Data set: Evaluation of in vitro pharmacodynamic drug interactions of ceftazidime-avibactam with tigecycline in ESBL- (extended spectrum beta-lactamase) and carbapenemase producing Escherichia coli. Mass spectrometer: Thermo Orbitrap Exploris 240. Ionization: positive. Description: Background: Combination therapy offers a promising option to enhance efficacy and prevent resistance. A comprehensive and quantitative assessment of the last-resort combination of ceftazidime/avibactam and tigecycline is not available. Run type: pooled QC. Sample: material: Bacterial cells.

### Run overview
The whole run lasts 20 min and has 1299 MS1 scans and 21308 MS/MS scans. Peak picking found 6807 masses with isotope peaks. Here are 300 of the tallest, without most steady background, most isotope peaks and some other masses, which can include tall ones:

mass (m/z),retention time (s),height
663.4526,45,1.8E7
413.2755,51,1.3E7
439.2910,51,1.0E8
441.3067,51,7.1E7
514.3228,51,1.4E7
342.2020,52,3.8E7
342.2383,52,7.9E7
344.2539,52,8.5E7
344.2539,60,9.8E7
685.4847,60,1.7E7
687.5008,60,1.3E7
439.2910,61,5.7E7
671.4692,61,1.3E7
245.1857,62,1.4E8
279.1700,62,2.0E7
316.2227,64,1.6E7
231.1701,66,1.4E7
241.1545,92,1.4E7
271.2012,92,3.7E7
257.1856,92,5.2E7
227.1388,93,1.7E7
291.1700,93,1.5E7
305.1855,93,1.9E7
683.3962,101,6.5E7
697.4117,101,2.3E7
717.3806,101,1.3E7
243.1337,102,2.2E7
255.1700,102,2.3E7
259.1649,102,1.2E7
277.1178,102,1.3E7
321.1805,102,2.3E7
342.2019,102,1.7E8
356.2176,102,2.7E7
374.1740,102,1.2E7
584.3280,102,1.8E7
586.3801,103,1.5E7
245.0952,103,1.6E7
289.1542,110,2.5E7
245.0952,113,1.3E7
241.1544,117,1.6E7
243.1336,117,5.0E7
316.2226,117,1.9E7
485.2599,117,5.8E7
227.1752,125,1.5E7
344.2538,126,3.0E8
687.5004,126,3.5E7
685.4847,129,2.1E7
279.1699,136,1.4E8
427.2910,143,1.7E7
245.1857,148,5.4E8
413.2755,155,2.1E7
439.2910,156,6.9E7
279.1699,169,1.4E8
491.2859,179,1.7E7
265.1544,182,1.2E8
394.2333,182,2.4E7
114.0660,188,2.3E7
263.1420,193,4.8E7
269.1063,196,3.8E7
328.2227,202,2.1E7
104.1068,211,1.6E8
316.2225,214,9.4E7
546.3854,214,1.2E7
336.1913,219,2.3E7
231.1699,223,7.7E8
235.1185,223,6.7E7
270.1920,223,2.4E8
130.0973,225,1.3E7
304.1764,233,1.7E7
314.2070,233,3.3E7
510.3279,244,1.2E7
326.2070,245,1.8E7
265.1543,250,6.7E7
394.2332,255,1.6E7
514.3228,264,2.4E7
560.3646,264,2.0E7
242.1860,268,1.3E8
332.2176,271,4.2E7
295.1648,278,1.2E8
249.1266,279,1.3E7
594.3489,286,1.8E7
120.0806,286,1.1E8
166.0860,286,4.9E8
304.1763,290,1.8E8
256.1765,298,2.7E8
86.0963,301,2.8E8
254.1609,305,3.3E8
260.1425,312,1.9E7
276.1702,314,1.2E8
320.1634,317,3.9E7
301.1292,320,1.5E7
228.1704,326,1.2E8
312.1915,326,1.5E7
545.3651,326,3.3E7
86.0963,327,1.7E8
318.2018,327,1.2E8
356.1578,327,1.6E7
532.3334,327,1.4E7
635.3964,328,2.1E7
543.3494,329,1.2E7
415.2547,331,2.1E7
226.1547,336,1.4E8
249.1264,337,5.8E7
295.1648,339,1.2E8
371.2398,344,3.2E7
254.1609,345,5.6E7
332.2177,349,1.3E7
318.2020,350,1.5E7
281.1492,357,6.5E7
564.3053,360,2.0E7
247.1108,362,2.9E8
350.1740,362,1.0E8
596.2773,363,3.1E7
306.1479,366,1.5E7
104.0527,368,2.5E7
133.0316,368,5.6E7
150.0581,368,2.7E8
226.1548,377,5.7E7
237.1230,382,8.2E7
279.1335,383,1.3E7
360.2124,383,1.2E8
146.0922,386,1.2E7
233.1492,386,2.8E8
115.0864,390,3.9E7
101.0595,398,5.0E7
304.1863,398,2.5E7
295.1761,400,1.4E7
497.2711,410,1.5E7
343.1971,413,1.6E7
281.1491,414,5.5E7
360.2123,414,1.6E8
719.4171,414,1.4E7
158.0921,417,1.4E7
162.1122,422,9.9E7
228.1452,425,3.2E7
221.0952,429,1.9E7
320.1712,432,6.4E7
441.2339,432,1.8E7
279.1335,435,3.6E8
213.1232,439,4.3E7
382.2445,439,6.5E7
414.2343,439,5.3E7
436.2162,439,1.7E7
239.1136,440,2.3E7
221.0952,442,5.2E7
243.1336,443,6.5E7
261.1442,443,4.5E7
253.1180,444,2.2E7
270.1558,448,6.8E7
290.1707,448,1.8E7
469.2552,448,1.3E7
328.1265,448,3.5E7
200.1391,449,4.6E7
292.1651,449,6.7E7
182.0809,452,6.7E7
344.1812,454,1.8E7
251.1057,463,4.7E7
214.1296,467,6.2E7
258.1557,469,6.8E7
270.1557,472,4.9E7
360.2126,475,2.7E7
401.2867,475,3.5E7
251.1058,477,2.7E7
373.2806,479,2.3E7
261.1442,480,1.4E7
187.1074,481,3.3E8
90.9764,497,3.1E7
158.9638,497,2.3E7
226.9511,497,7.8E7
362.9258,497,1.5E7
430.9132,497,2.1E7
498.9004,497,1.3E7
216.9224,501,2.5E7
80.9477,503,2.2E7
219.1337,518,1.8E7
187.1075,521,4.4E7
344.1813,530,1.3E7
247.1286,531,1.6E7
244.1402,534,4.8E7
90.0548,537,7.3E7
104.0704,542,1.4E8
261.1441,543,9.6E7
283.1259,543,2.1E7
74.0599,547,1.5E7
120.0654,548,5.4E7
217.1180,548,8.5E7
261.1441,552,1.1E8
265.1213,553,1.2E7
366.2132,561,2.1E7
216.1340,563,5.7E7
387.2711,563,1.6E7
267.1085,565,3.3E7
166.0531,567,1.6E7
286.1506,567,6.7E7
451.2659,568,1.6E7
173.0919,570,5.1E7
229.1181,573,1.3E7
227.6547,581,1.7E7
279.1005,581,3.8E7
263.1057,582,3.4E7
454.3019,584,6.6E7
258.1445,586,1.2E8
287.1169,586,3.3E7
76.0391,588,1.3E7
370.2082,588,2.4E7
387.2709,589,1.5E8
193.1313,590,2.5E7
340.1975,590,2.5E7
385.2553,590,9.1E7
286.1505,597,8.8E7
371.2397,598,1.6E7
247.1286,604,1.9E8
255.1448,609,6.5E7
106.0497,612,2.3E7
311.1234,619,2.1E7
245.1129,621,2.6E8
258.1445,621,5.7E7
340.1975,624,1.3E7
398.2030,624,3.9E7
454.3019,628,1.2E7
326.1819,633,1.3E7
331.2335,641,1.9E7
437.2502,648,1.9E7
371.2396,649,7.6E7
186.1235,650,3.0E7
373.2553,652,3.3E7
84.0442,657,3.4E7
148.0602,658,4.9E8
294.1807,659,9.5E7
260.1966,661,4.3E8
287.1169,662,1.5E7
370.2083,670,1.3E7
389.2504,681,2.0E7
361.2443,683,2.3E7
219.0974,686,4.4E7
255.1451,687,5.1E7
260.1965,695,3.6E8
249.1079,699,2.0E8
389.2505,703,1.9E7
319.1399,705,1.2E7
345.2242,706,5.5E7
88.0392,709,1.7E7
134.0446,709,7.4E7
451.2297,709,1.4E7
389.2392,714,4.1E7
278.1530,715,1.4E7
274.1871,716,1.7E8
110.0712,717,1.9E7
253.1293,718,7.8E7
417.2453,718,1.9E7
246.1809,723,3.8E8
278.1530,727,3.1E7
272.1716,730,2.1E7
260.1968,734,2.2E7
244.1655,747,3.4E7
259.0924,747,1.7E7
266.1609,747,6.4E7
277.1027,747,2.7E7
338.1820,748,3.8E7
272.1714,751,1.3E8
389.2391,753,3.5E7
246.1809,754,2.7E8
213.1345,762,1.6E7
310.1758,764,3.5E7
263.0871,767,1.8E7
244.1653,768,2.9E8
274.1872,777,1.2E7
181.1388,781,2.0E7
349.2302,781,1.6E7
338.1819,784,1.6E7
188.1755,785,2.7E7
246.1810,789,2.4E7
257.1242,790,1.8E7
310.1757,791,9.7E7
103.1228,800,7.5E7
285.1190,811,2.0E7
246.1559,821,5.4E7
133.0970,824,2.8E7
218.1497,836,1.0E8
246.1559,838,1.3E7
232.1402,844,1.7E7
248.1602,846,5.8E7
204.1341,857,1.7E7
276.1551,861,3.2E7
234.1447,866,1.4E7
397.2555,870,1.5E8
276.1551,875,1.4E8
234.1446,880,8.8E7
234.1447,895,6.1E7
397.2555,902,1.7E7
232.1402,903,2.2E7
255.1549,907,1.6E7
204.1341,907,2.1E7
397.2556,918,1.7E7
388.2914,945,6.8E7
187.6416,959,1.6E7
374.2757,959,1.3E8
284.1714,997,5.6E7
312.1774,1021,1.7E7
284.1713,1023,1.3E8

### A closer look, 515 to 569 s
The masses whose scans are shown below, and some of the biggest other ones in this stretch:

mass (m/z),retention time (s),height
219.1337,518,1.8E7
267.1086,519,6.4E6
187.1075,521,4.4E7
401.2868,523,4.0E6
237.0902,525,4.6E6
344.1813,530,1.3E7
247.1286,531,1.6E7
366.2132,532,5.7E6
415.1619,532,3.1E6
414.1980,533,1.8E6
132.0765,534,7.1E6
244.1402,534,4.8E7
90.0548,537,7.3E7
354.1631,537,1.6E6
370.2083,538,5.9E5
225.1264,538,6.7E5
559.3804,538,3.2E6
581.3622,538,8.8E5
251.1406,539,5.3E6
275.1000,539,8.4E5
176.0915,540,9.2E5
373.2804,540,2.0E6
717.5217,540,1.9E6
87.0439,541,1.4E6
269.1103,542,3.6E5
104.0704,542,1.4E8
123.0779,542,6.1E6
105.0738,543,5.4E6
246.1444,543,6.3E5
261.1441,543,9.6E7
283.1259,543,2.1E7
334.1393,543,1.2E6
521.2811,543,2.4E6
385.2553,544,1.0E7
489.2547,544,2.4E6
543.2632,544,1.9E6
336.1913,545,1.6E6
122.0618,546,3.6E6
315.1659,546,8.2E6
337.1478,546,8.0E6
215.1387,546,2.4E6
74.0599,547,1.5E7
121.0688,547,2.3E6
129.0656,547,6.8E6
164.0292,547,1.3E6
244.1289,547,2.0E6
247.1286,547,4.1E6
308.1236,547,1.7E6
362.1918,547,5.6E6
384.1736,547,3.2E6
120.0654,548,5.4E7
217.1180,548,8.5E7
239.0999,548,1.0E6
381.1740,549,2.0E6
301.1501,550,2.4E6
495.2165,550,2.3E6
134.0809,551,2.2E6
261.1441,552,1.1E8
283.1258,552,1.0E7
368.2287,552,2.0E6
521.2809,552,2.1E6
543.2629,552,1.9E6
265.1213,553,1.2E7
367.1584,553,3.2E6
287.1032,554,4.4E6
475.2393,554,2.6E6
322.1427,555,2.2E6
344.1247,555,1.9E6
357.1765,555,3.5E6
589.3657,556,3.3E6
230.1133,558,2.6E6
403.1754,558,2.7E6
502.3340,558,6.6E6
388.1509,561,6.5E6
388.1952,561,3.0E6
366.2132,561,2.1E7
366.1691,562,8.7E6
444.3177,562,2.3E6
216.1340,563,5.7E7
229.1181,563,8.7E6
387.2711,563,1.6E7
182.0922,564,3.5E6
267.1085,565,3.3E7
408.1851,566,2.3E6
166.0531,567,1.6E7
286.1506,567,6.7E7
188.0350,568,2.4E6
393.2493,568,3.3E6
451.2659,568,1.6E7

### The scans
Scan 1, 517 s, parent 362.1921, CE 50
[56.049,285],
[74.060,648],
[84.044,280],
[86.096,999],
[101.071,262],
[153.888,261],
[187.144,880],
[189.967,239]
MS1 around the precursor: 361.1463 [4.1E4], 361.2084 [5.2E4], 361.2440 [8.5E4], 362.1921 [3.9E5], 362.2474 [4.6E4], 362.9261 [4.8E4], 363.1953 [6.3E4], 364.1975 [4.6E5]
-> Ion C15H28N3O7+, likely [M+H]+ of C15H27N3O7; structure open.
Assigned peaks:
- 56.049: C3H6N+
- 74.060: C3H8NO+
- 84.044: C4H6NO+
- 86.096: C5H12N+
- 101.071: C4H9N2O+
- 187.144: C9H19N2O2+ loss of C6H9NO5
Chance of each structure for C15H27N3O7 [M+H]+:
- Thr-Glu-Ile, CCC(C)C(NC(=O)C(CCC(=O)O)NC(=O)C(N)C(C)O)C(=O)O, p=0.15
- Thr-Ile-Glu, CCC(C)C(NC(=O)C(N)C(C)O)C(=O)NC(CCC(=O)O)C(=O)O, p=0.03
- not listed, p=0.82

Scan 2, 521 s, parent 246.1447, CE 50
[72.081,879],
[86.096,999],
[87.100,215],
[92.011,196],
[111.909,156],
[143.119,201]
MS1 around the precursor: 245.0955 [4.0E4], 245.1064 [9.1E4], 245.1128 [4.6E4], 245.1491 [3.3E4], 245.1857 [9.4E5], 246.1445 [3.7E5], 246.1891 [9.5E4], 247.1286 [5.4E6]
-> Ion C10H20N3O4+, likely [M+H]+ of C10H19N3O4; structure open.
Assigned peaks:
- 72.081: C4H10N+ loss of C6H10N2O4
- 86.096: C5H12N+ loss of C5H8N2O4

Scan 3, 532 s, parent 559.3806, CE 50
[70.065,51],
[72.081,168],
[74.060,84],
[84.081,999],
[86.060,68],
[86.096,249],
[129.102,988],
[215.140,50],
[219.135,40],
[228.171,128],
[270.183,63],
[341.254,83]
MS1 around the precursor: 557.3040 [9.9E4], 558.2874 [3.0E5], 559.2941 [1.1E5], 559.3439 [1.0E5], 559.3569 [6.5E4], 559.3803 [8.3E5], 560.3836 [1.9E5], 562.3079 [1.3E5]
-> Ion C26H51N6O7+, likely [M+H]+ of C26H50N6O7; structure open. Likely class: Carboxylic acids and derivatives.
Assigned peaks:
- 70.065: C4H8N+
- 72.081: C4H10N+
- 74.060: C3H8NO+
- 84.081: C5H10N+
- 86.060: C4H8NO+
- 86.096: C5H12N+
- 129.102: C6H13N2O+
- 219.135: C10H15N6+
- 228.171: C11H22N3O2+
- 341.254: C17H33N4O3+

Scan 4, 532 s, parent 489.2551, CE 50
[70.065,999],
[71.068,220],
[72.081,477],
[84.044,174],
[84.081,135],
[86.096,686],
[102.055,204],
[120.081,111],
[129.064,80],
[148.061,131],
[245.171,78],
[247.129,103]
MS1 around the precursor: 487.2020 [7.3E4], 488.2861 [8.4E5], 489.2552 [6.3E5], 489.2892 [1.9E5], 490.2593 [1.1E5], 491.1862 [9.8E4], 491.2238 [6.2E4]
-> Ion formula C21H37N4O9+; adduct and structure open. Likely class: Polypeptides.
Assigned peaks:
- 70.065: C4H8N+
- 72.081: C4H10N+
- 84.044: C4H6NO+
- 84.081: C5H10N+
- 86.096: C5H12N+
- 102.055: C4H8NO2+
- 120.081: C8H10N+
- 148.061: C5H10NO4+
- 247.129: C10H19N2O5+

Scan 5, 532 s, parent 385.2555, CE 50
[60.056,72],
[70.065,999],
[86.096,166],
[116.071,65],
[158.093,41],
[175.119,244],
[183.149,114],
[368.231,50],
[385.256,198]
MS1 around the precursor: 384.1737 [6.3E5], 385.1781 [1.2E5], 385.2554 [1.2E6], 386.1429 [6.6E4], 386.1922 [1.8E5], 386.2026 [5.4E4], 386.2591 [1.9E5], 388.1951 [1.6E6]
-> Ion C17H33N6O4+, likely [M+H]+ of C17H32N6O4; structure open. Likely class: Polypeptides.
Assigned peaks:
- 70.065: C4H8N+
- 86.096: C5H12N+
- 116.071: C5H10NO2+
- 158.093: C6H12N3O2+
- 175.119: C6H15N4O2+
- 183.149: C10H19N2O+
- 385.256: C17H33N6O4+ precursor
Chance of each structure for C17H32N6O4 [M+H]+:
- prolylisoleucylarginine, CCC(C)C(NC(=O)C1CCCN1)C(=O)NC(CCCN=C(N)N)C(=O)O, p=0.34
- Pro-Leu-Arg, CC(C)CC(NC(=O)C1CCCN1)C(=O)NC(CCCN=C(N)N)C(=O)O, p=0.05
- not listed, p=0.61

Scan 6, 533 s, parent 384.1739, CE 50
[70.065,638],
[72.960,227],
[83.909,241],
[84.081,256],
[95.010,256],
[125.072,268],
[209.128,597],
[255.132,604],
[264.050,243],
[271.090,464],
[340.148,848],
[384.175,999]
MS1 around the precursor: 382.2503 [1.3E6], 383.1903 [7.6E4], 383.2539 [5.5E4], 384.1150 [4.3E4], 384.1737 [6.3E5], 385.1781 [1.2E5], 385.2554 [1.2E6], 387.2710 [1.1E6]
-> This mass peaks at the same time as that of scan 1, and the two masses fit one molecule, C15H27N3O7, as [M+H]+ there and [M+Na]+ here. That would make the ion C15H27N3NaO7+.
Assigned peaks:
- 70.065: C4H8N+
- 84.081: C5H10N+
- 95.010: C3H4NaO2+
- 209.128: C11H17N2O2+ loss of C4H10NNaO5
- 271.090: C9H16N2NaO6+ loss of C6H11NO
- 340.148: C13H23N3NaO6+ loss of C2H4O
- 384.175: C15H27N3NaO7+ precursor

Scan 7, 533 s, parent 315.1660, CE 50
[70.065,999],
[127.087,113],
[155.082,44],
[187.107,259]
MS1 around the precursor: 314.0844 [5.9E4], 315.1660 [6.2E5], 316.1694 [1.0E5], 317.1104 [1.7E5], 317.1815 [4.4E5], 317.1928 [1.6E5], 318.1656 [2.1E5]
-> Ion C13H23N4O5+, likely [M+H]+ of C13H22N4O5; structure open. Likely class: Polypeptides.
Assigned peaks:
- 70.065: C4H8N+
- 127.087: C6H11N2O+ loss of C7H12N2O4
- 155.082: C7H11N2O2+ loss of C6H12N2O3
- 187.107: C8H15N2O3+ loss of C5H8N2O2
Chance of each structure for C13H22N4O5 [M+H]+:
- CC(N)C(=O)NCC(=O)N1CCCC1C(=O)NC(C)C(=O)O (in silico), p=0.21
- not listed, p=0.79

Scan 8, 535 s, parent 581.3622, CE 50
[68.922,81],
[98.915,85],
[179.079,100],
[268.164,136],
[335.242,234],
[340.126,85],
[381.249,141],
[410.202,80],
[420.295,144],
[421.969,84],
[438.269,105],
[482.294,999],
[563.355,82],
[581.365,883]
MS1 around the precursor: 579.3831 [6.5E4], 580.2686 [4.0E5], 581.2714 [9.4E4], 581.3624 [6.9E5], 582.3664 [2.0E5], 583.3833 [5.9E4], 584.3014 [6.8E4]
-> Comes out with scan 3, and together they fit one molecule, C26H50N6O7, as [M+H]+ there and [M+Na]+ here. That would make the ion C26H50N6NaO7+.
Assigned peaks:
- 179.079: C7H12N2NaO2+
- 381.249: C19H33N4O4+
- 438.269: C19H37N5NaO5+ loss of C7H13NO2
- 482.294: C21H41N5NaO6+ loss of C5H9NO
- 581.365: C26H50N6NaO7+ precursor

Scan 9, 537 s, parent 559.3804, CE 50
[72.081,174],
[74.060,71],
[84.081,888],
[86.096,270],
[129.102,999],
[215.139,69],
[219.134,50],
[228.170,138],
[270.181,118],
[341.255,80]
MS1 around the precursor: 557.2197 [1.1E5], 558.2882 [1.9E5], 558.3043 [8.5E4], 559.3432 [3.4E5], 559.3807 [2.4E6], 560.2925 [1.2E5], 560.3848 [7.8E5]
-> Ion C26H51N6O7+, likely [M+H]+ of C26H50N6O7; structure open. Likely class: Carboxylic acids and derivatives.
Assigned peaks:
- 72.081: C4H10N+
- 74.060: C3H8NO+
- 84.081: C5H10N+
- 86.096: C5H12N+
- 129.102: C6H13N2O+
- 215.139: C10H19N2O3+
- 219.134: C9H19N2O4+
- 228.170: C11H22N3O2+
- 270.181: C13H24N3O3+
- 341.255: C17H33N4O3+

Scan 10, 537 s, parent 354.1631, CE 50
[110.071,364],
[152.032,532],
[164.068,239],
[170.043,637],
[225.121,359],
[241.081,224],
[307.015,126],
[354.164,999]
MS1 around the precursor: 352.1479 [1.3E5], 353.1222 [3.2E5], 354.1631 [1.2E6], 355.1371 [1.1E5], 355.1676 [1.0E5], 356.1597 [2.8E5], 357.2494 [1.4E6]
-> Ion C14H25N3NaO6+, likely [M+Na]+ of C14H25N3O6; structure open.
Assigned peaks:
- 110.071: C5H8N3+
- 152.032: C5H7NNaO3+
- 164.068: C7H11NNaO2+ loss of C7H14N2O4
- 170.043: C5H9NNaO4+ loss of C9H16N2O2
- 225.121: C9H18N2NaO3+ loss of C5H7NO3
- 241.081: C10H13N2O5+
- 354.164: C14H25N3NaO6+ precursor

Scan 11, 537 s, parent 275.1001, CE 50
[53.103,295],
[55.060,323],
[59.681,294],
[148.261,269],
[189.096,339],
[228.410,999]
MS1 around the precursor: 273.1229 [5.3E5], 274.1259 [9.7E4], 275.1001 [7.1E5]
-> Ion formula probably C12H16N2NaO4+. Another ion of the same compound would help confirm this. Some main peaks are unassigned, so the spectrum may be mixed.

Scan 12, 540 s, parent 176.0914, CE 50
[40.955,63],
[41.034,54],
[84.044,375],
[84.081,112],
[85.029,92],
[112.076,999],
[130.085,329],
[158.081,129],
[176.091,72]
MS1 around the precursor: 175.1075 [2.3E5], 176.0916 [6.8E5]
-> [M+H]+ of C7H13NO4; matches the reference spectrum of CCNC(CCC(=O)O)C(=O)O.
Assigned peaks:
- 84.044: C4H6NO+ loss of C3H8O3
- 84.081: C5H10N+ loss of C2H4O4
- 85.029: C4H5O2+ loss of C3H9NO2
- 112.076: C6H10NO+ loss of CH2O2 + H2O
- 130.085: C6H12NO2+ loss of CH2O2
- 158.081: C7H12NO3+ loss of H2O
- 176.091: C7H14NO4+ precursor

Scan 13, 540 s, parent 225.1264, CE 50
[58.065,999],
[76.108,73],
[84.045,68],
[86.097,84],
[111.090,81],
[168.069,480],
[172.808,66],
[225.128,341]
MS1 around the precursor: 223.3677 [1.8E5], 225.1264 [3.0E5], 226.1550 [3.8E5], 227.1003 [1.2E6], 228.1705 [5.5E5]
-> Ion formula C8H21N2O3S+; adduct and structure open. Likely class: Organic sulfonic acids and derivatives.
Assigned peaks:
- 58.065: C3H8N+ loss of C5H13NO3S
- 84.045: C4H6NO+
- 86.097: C5H12N+ loss of C3H9NO3S
- 168.069: C5H14NO3S+ loss of C3H7N
- 225.128: C8H21N2O3S+ precursor

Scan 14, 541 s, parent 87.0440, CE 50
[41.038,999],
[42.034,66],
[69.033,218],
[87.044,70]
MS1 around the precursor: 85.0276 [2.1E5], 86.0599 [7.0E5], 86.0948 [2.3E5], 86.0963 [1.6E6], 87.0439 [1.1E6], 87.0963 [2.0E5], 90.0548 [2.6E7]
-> Ion C4H7O2+, likely [M+H]+ of C4H6O2; structure open.
Assigned peaks:
- 41.038: C3H5+ loss of CH2O2
- 69.033: C4H5O+ loss of H2O
- 87.044: C4H7O2+ precursor
Chance of each structure for C4H6O2 [M+H]+:
- Crotonic acid, CC=CC(=O)O, p=0.11
- gamma-Butyrolactone, O=C1CCCO1, p=0.08
- Cyclopropane carboxylic acid, O=C(O)C1CC1, p=0.08
- Methacrylic acid, C=C(C)C(=O)O, p=0.04
- beta-Butyrolactone, CC1CC(=O)O1, p=0.04
- not listed, p=0.65

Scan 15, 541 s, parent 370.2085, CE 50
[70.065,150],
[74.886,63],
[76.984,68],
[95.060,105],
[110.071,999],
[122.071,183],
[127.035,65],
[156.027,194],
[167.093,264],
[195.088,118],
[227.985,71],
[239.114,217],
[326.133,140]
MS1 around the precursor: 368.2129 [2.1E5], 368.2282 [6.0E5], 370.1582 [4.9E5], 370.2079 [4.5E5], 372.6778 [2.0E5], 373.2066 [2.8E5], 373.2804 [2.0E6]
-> [M+H]+ of C16H27N5O5; a weak lead is CCC(C)C(NC(=O)C(Cc1cnc[nH]1)NC(=O)C(N)C(C)O)C(=O)O or something close to it. Likely class: Polypeptides. The spectrum may be mixed.
Assigned peaks:
- 70.065: C4H8N+
- 95.060: C5H7N2+
- 110.071: C5H8N3+
- 122.071: C6H8N3+
- 156.027: C4H4N4O3+•
- 167.093: C7H11N4O+
- 195.088: C8H11N4O2+ loss of C8H17NO3
- 239.114: C10H15N4O3+ loss of C6H13NO2

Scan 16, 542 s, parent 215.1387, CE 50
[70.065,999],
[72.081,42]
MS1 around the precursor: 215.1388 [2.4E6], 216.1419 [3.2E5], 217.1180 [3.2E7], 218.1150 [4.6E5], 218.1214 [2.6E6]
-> [M+H]+ of C10H18N2O3; probably H-Pro-Val-OH, CC(C)C(NC(=O)C1CCCN1)C(=O)O or a near isomer. Likely class: Carboxylic acids and derivatives.
Assigned peaks:
- 70.065: C4H8N+ loss of C6H11NO3
- 72.081: C4H10N+ loss of C6H9NO3

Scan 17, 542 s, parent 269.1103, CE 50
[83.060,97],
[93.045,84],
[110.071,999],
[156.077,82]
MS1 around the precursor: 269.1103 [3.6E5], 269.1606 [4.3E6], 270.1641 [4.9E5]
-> Ion formula C10H18N2NaO5+; adduct and structure open. Another ion of the same compound would help confirm this. The spectrum may be mixed.

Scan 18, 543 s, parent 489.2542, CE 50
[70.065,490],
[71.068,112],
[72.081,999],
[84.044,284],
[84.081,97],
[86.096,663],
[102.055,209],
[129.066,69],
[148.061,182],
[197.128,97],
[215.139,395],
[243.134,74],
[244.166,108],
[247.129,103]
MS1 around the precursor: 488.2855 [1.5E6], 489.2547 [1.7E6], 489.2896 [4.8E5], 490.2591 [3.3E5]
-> Ion formula C21H37N4O9+; adduct and structure open. Likely class: Polypeptides.
Assigned peaks:
- 70.065: C4H8N+
- 72.081: C4H10N+
- 84.044: C4H6NO+
- 84.081: C5H10N+
- 86.096: C5H12N+
- 102.055: C4H8NO2+
- 129.066: C5H9N2O2+
- 148.061: C5H10NO4+
- 197.128: C10H17N2O2+
- 215.139: C10H19N2O3+
- 243.134: C11H19N2O4+
- 244.166: C11H22N3O3+
- 247.129: C10H19N2O5+

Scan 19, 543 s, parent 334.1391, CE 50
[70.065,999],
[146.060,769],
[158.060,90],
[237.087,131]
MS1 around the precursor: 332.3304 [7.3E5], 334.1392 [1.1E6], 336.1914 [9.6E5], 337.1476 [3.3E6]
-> Ion C16H20N3O5+, likely [M+H]+ of C16H19N3O5; structure open.
Assigned peaks:
- 70.065: C4H8N+
- 146.060: C9H8NO+ loss of C7H12N2O4
- 158.060: C10H8NO+ loss of C6H12N2O4
- 237.087: C11H13N2O4+ loss of C5H7NO
Chance of each structure for C16H19N3O5 [M+H]+:
- O=C(O)C(CC1(O)C(=O)Nc2ccccc21)NC(=O)C1CCCN1 (in silico), p=0.16
- not listed, p=0.84

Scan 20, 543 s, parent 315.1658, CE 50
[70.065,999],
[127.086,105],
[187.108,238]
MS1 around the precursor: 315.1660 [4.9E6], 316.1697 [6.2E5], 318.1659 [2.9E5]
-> Ion C13H23N4O5+, likely [M+H]+ of C13H22N4O5; structure open. Likely class: Polypeptides.
Assigned peaks:
- 70.065: C4H8N+
- 127.086: C6H11N2O+ loss of C7H12N2O4
- 187.108: C8H15N2O3+ loss of C5H8N2O2
Chance of each structure for C13H22N4O5 [M+H]+:
- CC(N)C(=O)NCC(=O)N1CCCC1C(=O)NC(C)C(=O)O (in silico), p=0.21
- not listed, p=0.79

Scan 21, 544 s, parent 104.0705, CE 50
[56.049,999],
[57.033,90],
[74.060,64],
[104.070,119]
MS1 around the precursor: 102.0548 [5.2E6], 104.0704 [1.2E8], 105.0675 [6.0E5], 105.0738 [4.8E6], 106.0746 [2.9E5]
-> Ion formula C4H10NO2+; adduct and structure open.
Assigned peaks:
- 56.049: C3H6N+ loss of CH4O2
- 57.033: C3H5O+ loss of CH5NO
- 74.060: C3H8NO+ loss of CH2O
- 104.070: C4H10NO2+ precursor

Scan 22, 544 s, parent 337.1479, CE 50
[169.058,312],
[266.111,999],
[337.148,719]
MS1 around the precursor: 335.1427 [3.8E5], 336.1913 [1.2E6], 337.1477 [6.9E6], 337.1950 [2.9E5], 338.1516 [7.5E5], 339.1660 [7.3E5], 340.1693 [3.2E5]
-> Elutes with scan 7, and the two masses fit one molecule, C13H22N4O5, as [M+H]+ there and [M+Na]+ here. The ion is then C13H22N4NaO5+.
Assigned peaks:
- 169.058: C5H10N2NaO3+ loss of C8H12N2O2
- 266.111: C10H17N3NaO4+ loss of C3H5NO
- 337.148: C13H22N4NaO5+ precursor
Chance of each structure for C13H22N4O5 [M+Na]+:
- CC(NC(=O)C1CCCN1C(=O)C(C)NC(=O)CN)C(=O)O, p=0.22
- CC(N)C(=O)NCC(=O)N1CCCC1C(=O)NC(C)C(=O)O (in silico), p=0.04
- not listed, p=0.74

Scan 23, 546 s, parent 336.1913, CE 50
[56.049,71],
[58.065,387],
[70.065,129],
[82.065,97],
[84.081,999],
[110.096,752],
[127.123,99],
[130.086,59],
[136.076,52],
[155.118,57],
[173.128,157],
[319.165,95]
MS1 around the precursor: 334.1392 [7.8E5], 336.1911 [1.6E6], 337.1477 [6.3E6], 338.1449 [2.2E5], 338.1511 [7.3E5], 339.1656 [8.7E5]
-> Ion formula C17H26N3O4+; adduct and structure open. Likely class: Carboxylic acids and derivatives.
Assigned peaks:
- 56.049: C3H6N+
- 58.065: C3H8N+
- 70.065: C4H8N+
- 82.065: C5H8N+
- 84.081: C5H10N+
- 110.096: C7H12N+
- 127.123: C7H15N2+
- 130.086: C6H12NO2+
- 136.076: C8H10NO+
- 155.118: C8H15N2O+ loss of C9H11NO3
- 173.128: C8H17N2O2+ loss of C9H9NO2
- 319.165: C17H23N2O4+ loss of NH3

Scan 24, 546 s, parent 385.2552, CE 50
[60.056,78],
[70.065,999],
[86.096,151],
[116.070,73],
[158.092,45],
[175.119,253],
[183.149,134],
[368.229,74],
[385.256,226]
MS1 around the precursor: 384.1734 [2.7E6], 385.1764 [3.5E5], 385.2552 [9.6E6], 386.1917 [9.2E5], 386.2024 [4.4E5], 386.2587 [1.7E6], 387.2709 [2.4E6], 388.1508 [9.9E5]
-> Ion C17H33N6O4+, likely [M+H]+ of C17H32N6O4; structure open. Likely class: Polypeptides.
Assigned peaks:
- 70.065: C4H8N+
- 86.096: C5H12N+
- 116.070: C5H10NO2+
- 158.092: C6H12N3O2+
- 175.119: C6H15N4O2+
- 183.149: C10H19N2O+
- 368.229: C17H30N5O4+ loss of NH3
- 385.256: C17H33N6O4+ precursor
Chance of each structure for C17H32N6O4 [M+H]+:
- prolylisoleucylarginine, CCC(C)C(NC(=O)C1CCCN1)C(=O)NC(CCCN=C(N)N)C(=O)O, p=0.34
- Pro-Leu-Arg, CC(C)CC(NC(=O)C1CCCN1)C(=O)NC(CCCN=C(N)N)C(=O)O, p=0.05
- not listed, p=0.61

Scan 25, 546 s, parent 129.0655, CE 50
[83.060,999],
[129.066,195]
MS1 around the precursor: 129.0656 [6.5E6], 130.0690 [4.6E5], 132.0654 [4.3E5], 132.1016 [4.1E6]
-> Ion C5H9N2O2+, likely [M+H]+ of C5H8N2O2; structure open. Likely class: Carboxylic acids and derivatives.
Assigned peaks:
- 83.060: C4H7N2+ loss of CH2O2
- 129.066: C5H9N2O2+ precursor
Chance of each structure for C5H8N2O2 [M+H]+:
- 1,4,5,6-tetrahydropyridazine-6-carboxylic acid, O=C(O)C1CCC=NN1, p=0.15
- 2-Amino-4-cyanobutanoic acid, N#CCCC(N)C(=O)O, p=0.06
- 3-methyl-4,5-dihydro-1H-pyrazole-5-carboxylic acid, CC1=NNC(C(=O)O)C1, p=0.04
- 1,4,5,6-tetrahydropyrimidine-6-carboxylic acid, O=C(O)C1CCN=CN1, p=0.04
- not listed, p=0.71

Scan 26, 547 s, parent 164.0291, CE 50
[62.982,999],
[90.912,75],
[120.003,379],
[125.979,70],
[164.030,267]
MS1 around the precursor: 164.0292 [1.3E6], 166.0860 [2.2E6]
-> Reads as inorganic or metal-containing ion.

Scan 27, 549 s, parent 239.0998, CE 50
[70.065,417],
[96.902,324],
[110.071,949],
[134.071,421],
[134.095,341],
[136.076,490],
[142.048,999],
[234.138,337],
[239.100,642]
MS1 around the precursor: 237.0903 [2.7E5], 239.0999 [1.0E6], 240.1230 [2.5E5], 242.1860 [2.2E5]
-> Ion formula probably C9H16N2NaO4+.

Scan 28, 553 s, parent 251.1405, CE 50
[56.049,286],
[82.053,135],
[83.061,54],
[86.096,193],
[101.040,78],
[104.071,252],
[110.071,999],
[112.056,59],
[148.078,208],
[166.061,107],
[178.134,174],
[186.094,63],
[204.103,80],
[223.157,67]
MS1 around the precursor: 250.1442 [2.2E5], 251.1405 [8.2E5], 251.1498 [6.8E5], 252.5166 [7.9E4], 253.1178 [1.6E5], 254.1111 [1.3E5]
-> By mass alone: 104.071 C4H10NO2+, 86.096 C5H12N+, 83.061 C4H7N2+, 56.049 C3H6N+. Often a marker: 86.096 (leucine or isoleucine immonium); isomers are possible.

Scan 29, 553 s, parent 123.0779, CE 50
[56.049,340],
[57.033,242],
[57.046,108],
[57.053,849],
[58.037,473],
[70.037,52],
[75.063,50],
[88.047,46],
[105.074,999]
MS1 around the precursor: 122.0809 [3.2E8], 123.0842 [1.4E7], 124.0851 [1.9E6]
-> By mass alone: 57.033 C3H5O+, 56.049 C3H6N+. The spectrum may be mixed.

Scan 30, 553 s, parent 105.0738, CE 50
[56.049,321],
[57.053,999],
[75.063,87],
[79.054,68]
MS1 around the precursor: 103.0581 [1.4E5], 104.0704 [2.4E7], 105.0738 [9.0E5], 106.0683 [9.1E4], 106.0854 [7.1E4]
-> Ion formula C4H10NO2+; adduct and structure open. What was isolated is the M+1 isotope of that ion.

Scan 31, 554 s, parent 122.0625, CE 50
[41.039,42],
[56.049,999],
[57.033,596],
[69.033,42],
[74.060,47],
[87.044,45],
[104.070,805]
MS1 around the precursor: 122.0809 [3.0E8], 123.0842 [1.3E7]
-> No annotation. The spectrum may be mixed.

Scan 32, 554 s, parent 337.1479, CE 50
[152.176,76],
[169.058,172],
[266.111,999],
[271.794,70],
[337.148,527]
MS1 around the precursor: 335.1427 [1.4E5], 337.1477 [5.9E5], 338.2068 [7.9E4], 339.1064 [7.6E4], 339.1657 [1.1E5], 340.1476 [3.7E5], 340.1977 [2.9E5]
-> This mass peaks at the same time as that of scan 7, and together they fit one molecule, C13H22N4O5, as [M+H]+ there and [M+Na]+ here. That would make the ion C13H22N4NaO5+.
Assigned peaks:
- 169.058: C5H10N2NaO3+ loss of C8H12N2O2
- 266.111: C10H17N3NaO4+ loss of C3H5NO
- 337.148: C13H22N4NaO5+ precursor
Chance of each structure for C13H22N4O5 [M+Na]+:
- CNCC(=O)N1CCCC1C(=O)NC(CC(N)=O)C(=O)OC (in silico), p=0.07
- COC(=O)CNC(=O)CNC(=O)C1CCCN1C(=O)C(C)N (in silico), p=0.03
- not listed, p=0.90

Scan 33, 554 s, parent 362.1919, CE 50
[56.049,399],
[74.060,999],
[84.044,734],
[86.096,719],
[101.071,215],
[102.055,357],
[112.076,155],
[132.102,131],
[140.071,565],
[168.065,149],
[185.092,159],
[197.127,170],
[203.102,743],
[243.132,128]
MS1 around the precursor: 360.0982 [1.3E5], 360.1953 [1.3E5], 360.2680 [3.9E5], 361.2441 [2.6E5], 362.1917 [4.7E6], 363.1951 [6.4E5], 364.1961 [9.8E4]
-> [M+H]+ of C15H27N3O7; a weak lead is Thr-Glu-Ile, CCC(C)C(NC(=O)C(CCC(=O)O)NC(=O)C(N)C(C)O)C(=O)O or something close to it.
Assigned peaks:
- 56.049: C3H6N+
- 74.060: C3H8NO+
- 84.044: C4H6NO+
- 86.096: C5H12N+
- 101.071: C4H9N2O+
- 102.055: C4H8NO2+
- 112.076: C6H10NO+
- 132.102: C6H14NO2+
- 140.071: C7H10NO2+
- 168.065: C8H10NO3+ loss of C7H18N2O4
- 185.092: C8H13N2O3+ loss of C7H15NO4
- 203.102: C8H15N2O4+ loss of C7H13NO3
Chance of each structure for C15H27N3O7 [M+H]+:
- Thr-Glu-Ile, CCC(C)C(NC(=O)C(CCC(=O)O)NC(=O)C(N)C(C)O)C(=O)O, p=0.17
- Thr-Ile-Glu, CCC(C)C(NC(=O)C(N)C(C)O)C(=O)NC(CCC(=O)O)C(=O)O, p=0.03
- not listed, p=0.80

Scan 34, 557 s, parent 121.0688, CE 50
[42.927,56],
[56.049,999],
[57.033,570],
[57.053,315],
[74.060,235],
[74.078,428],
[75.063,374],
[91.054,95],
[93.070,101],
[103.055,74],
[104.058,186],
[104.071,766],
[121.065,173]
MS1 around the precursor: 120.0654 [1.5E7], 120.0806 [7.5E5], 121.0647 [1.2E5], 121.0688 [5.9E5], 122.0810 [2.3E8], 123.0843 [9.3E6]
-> Ion formula C4H10NO3+; adduct and structure open. What was isolated is the M+1 isotope of that ion.

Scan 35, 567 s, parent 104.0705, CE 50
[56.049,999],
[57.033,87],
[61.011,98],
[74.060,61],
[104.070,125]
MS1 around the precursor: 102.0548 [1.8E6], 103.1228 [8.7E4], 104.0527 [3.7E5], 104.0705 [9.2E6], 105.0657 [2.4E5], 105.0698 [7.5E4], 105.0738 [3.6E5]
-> Ion formula C4H10NO2+; adduct and structure open.
Assigned peaks:
- 56.049: C3H6N+ loss of CH4O2
- 57.033: C3H5O+ loss of CH5NO
- 74.060: C3H8NO+ loss of CH2O
- 104.070: C4H10NO2+ precursor

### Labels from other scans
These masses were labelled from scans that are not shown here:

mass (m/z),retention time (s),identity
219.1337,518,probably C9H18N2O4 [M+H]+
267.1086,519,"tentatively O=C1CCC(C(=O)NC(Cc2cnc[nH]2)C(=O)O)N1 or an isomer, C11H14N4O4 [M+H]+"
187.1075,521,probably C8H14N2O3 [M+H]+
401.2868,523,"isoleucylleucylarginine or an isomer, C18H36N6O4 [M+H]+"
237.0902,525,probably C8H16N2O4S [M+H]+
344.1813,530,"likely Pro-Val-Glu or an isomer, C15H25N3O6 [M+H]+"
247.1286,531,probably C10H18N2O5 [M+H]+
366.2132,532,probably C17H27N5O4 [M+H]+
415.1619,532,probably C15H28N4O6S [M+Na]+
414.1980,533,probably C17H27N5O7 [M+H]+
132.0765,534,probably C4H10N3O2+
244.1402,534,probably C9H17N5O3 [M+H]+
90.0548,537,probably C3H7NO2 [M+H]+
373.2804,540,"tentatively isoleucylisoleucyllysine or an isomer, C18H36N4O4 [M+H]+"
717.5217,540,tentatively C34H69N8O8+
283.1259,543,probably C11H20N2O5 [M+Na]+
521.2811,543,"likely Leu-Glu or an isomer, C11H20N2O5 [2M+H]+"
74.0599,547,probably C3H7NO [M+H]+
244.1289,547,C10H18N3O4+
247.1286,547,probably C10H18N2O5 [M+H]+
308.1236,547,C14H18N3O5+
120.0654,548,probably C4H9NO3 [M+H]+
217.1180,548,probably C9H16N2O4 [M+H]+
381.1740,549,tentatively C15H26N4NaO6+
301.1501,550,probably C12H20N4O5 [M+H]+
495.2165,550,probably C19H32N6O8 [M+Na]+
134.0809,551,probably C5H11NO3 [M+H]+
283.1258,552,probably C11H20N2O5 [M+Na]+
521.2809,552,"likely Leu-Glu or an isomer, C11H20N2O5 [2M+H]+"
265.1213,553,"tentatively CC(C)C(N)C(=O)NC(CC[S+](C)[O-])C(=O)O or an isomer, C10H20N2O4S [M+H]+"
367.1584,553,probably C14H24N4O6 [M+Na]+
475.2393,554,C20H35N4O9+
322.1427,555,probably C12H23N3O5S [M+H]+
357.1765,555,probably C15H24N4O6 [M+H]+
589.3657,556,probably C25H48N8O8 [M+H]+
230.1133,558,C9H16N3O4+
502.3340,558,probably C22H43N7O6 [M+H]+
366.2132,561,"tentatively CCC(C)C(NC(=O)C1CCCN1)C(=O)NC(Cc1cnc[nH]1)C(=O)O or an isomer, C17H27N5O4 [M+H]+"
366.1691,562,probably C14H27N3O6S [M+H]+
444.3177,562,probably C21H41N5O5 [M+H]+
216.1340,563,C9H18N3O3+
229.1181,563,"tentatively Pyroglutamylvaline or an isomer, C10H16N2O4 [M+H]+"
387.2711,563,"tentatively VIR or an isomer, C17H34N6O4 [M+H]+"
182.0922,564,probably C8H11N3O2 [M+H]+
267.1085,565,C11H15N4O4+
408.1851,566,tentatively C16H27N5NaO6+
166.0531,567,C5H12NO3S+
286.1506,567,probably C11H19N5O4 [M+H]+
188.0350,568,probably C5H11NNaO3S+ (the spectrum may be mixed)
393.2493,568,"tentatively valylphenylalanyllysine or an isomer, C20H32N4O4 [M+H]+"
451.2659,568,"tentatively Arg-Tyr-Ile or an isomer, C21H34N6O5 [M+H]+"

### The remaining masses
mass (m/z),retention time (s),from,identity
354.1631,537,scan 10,probably C14H25N3O6 [M+Na]+
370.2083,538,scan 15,"tentatively CCC(C)C(NC(=O)C(Cc1cnc[nH]1)NC(=O)C(N)C(C)O)C(=O)O or an isomer, C16H27N5O5 [M+H]+ (the spectrum may be mixed)"
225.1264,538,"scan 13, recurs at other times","C8H21N2O3S+ (perhaps background, or a peak's tail)"
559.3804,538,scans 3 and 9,probably C26H50N6O7 [M+H]+
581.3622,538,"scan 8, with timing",probably [M+Na]+ of the molecule that gives 559.3804 (C26H50N6O7)
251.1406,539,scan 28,unassigned
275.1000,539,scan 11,tentatively C12H16N2NaO4+ (the spectrum may be mixed)
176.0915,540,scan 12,"putatively CCNC(CCC(=O)O)C(=O)O, C7H13NO4 [M+H]+"
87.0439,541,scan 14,probably C4H6O2 [M+H]+
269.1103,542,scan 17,probably C10H18N2NaO5+ (the spectrum may be mixed)
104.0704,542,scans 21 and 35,C4H10NO2+
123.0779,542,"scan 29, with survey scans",probably an isotope peak of 122.0809
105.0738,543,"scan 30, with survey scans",probably an isotope peak of 104.0704
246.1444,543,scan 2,probably C10H19N3O4 [M+H]+
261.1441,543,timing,probably [M+H]+ of the molecule that gives 521.2811 (likely Leu-Glu or an isomer)
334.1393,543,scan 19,probably C16H19N3O5 [M+H]+
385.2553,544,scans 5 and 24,probably C17H32N6O4 [M+H]+
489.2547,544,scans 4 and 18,C21H37N4O9+
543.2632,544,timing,probably [2M+Na]+ of the molecule that gives 521.2811 (likely Leu-Glu or an isomer)
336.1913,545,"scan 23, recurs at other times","C17H26N3O4+ (perhaps background, or a peak's tail)"
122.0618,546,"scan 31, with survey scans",probably an isotope peak of 120.0654
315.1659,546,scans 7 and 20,probably C13H22N4O5 [M+H]+
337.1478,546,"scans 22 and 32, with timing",probably [M+Na]+ of the molecule that gives 315.1659 (C13H22N4O5)
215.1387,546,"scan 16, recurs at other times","likely H-Pro-Val-OH or an isomer, C10H18N2O3 [M+H]+ (perhaps background, or a peak's tail)"
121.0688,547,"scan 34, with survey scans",probably an isotope peak of 120.0654
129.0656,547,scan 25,probably C5H8N2O2 [M+H]+
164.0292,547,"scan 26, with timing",probably [M+2Na-H]+ of the molecule that gives 120.0654 (C4H9NO3)
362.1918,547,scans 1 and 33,"tentatively Thr-Glu-Ile or an isomer, C15H27N3O7 [M+H]+"
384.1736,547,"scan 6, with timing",probably [M+Na]+ of the molecule that gives 362.1918 (tentatively Thr-Glu-Ile or an isomer)
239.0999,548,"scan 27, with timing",probably [M+Na]+ of the molecule that gives 217.1180 (C9H16N2O4)
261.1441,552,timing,probably [M+H]+ of the molecule that gives 521.2809 (likely Leu-Glu or an isomer)
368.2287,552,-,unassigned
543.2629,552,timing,probably [2M+Na]+ of the molecule that gives 521.2809 (likely Leu-Glu or an isomer)
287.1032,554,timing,probably [M+Na]+ of the molecule that gives 265.1213 (tentatively CC(C)C(N)C(=O)NC(CC[S+](C)[O-])C(=O)O or an isomer)
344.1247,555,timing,probably [M+Na]+ of the molecule that gives 322.1427 (C12H23N3O5S)
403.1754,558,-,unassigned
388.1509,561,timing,probably [M+Na]+ of the molecule that gives 366.1691 (C14H27N3O6S)
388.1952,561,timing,probably [M+Na]+ of the molecule that gives 366.2132 (C17H27N5O4)

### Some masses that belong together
- At 538 s, 2 masses probably come from one molecule, C26H50N6O7: 559.3804 [M+H]+ and 581.3622 [M+Na]+.
- At 543 s, 3 masses probably come from one molecule, likely Leu-Glu or an isomer (C11H20N2O5): 521.2811 [2M+H]+, 261.1441 [M+H]+ and 543.2632 [2M+Na]+.
- At 546 s, 2 masses probably come from one molecule, C13H22N4O5: 315.1659 [M+H]+ and 337.1478 [M+Na]+.
- At 547 s, 2 masses probably come from one molecule, tentatively Thr-Glu-Ile or an isomer (C15H27N3O7): 362.1918 [M+H]+ and 384.1736 [M+Na]+.
- At 548 s, 2 masses probably come from one molecule, C9H16N2O4: 217.1180 [M+H]+ and 239.0999 [M+Na]+.
- At 548 s, 2 masses probably come from one molecule, C4H9NO3: 120.0654 [M+H]+ and 164.0292 [M+2Na-H]+.
- At 552 s, 3 masses probably come from one molecule, likely Leu-Glu or an isomer (C11H20N2O5): 521.2809 [2M+H]+, 261.1441 [M+H]+ and 543.2629 [2M+Na]+.
- At 553 s, 2 masses probably come from one molecule, tentatively CC(C)C(N)C(=O)NC(CC[S+](C)[O-])C(=O)O or an isomer (C10H20N2O4S): 265.1213 [M+H]+ and 287.1032 [M+Na]+.
- At 555 s, 2 masses probably come from one molecule, C12H23N3O5S: 322.1427 [M+H]+ and 344.1247 [M+Na]+.
- At 561 s, 2 masses probably come from one molecule, tentatively CCC(C)C(NC(=O)C1CCCN1)C(=O)NC(Cc1cnc[nH]1)C(=O)O or an isomer (C17H27N5O4): 366.2132 [M+H]+ and 388.1952 [M+Na]+.
- At 562 s, 2 masses probably come from one molecule, C14H27N3O6S: 366.1691 [M+H]+ and 388.1509 [M+Na]+.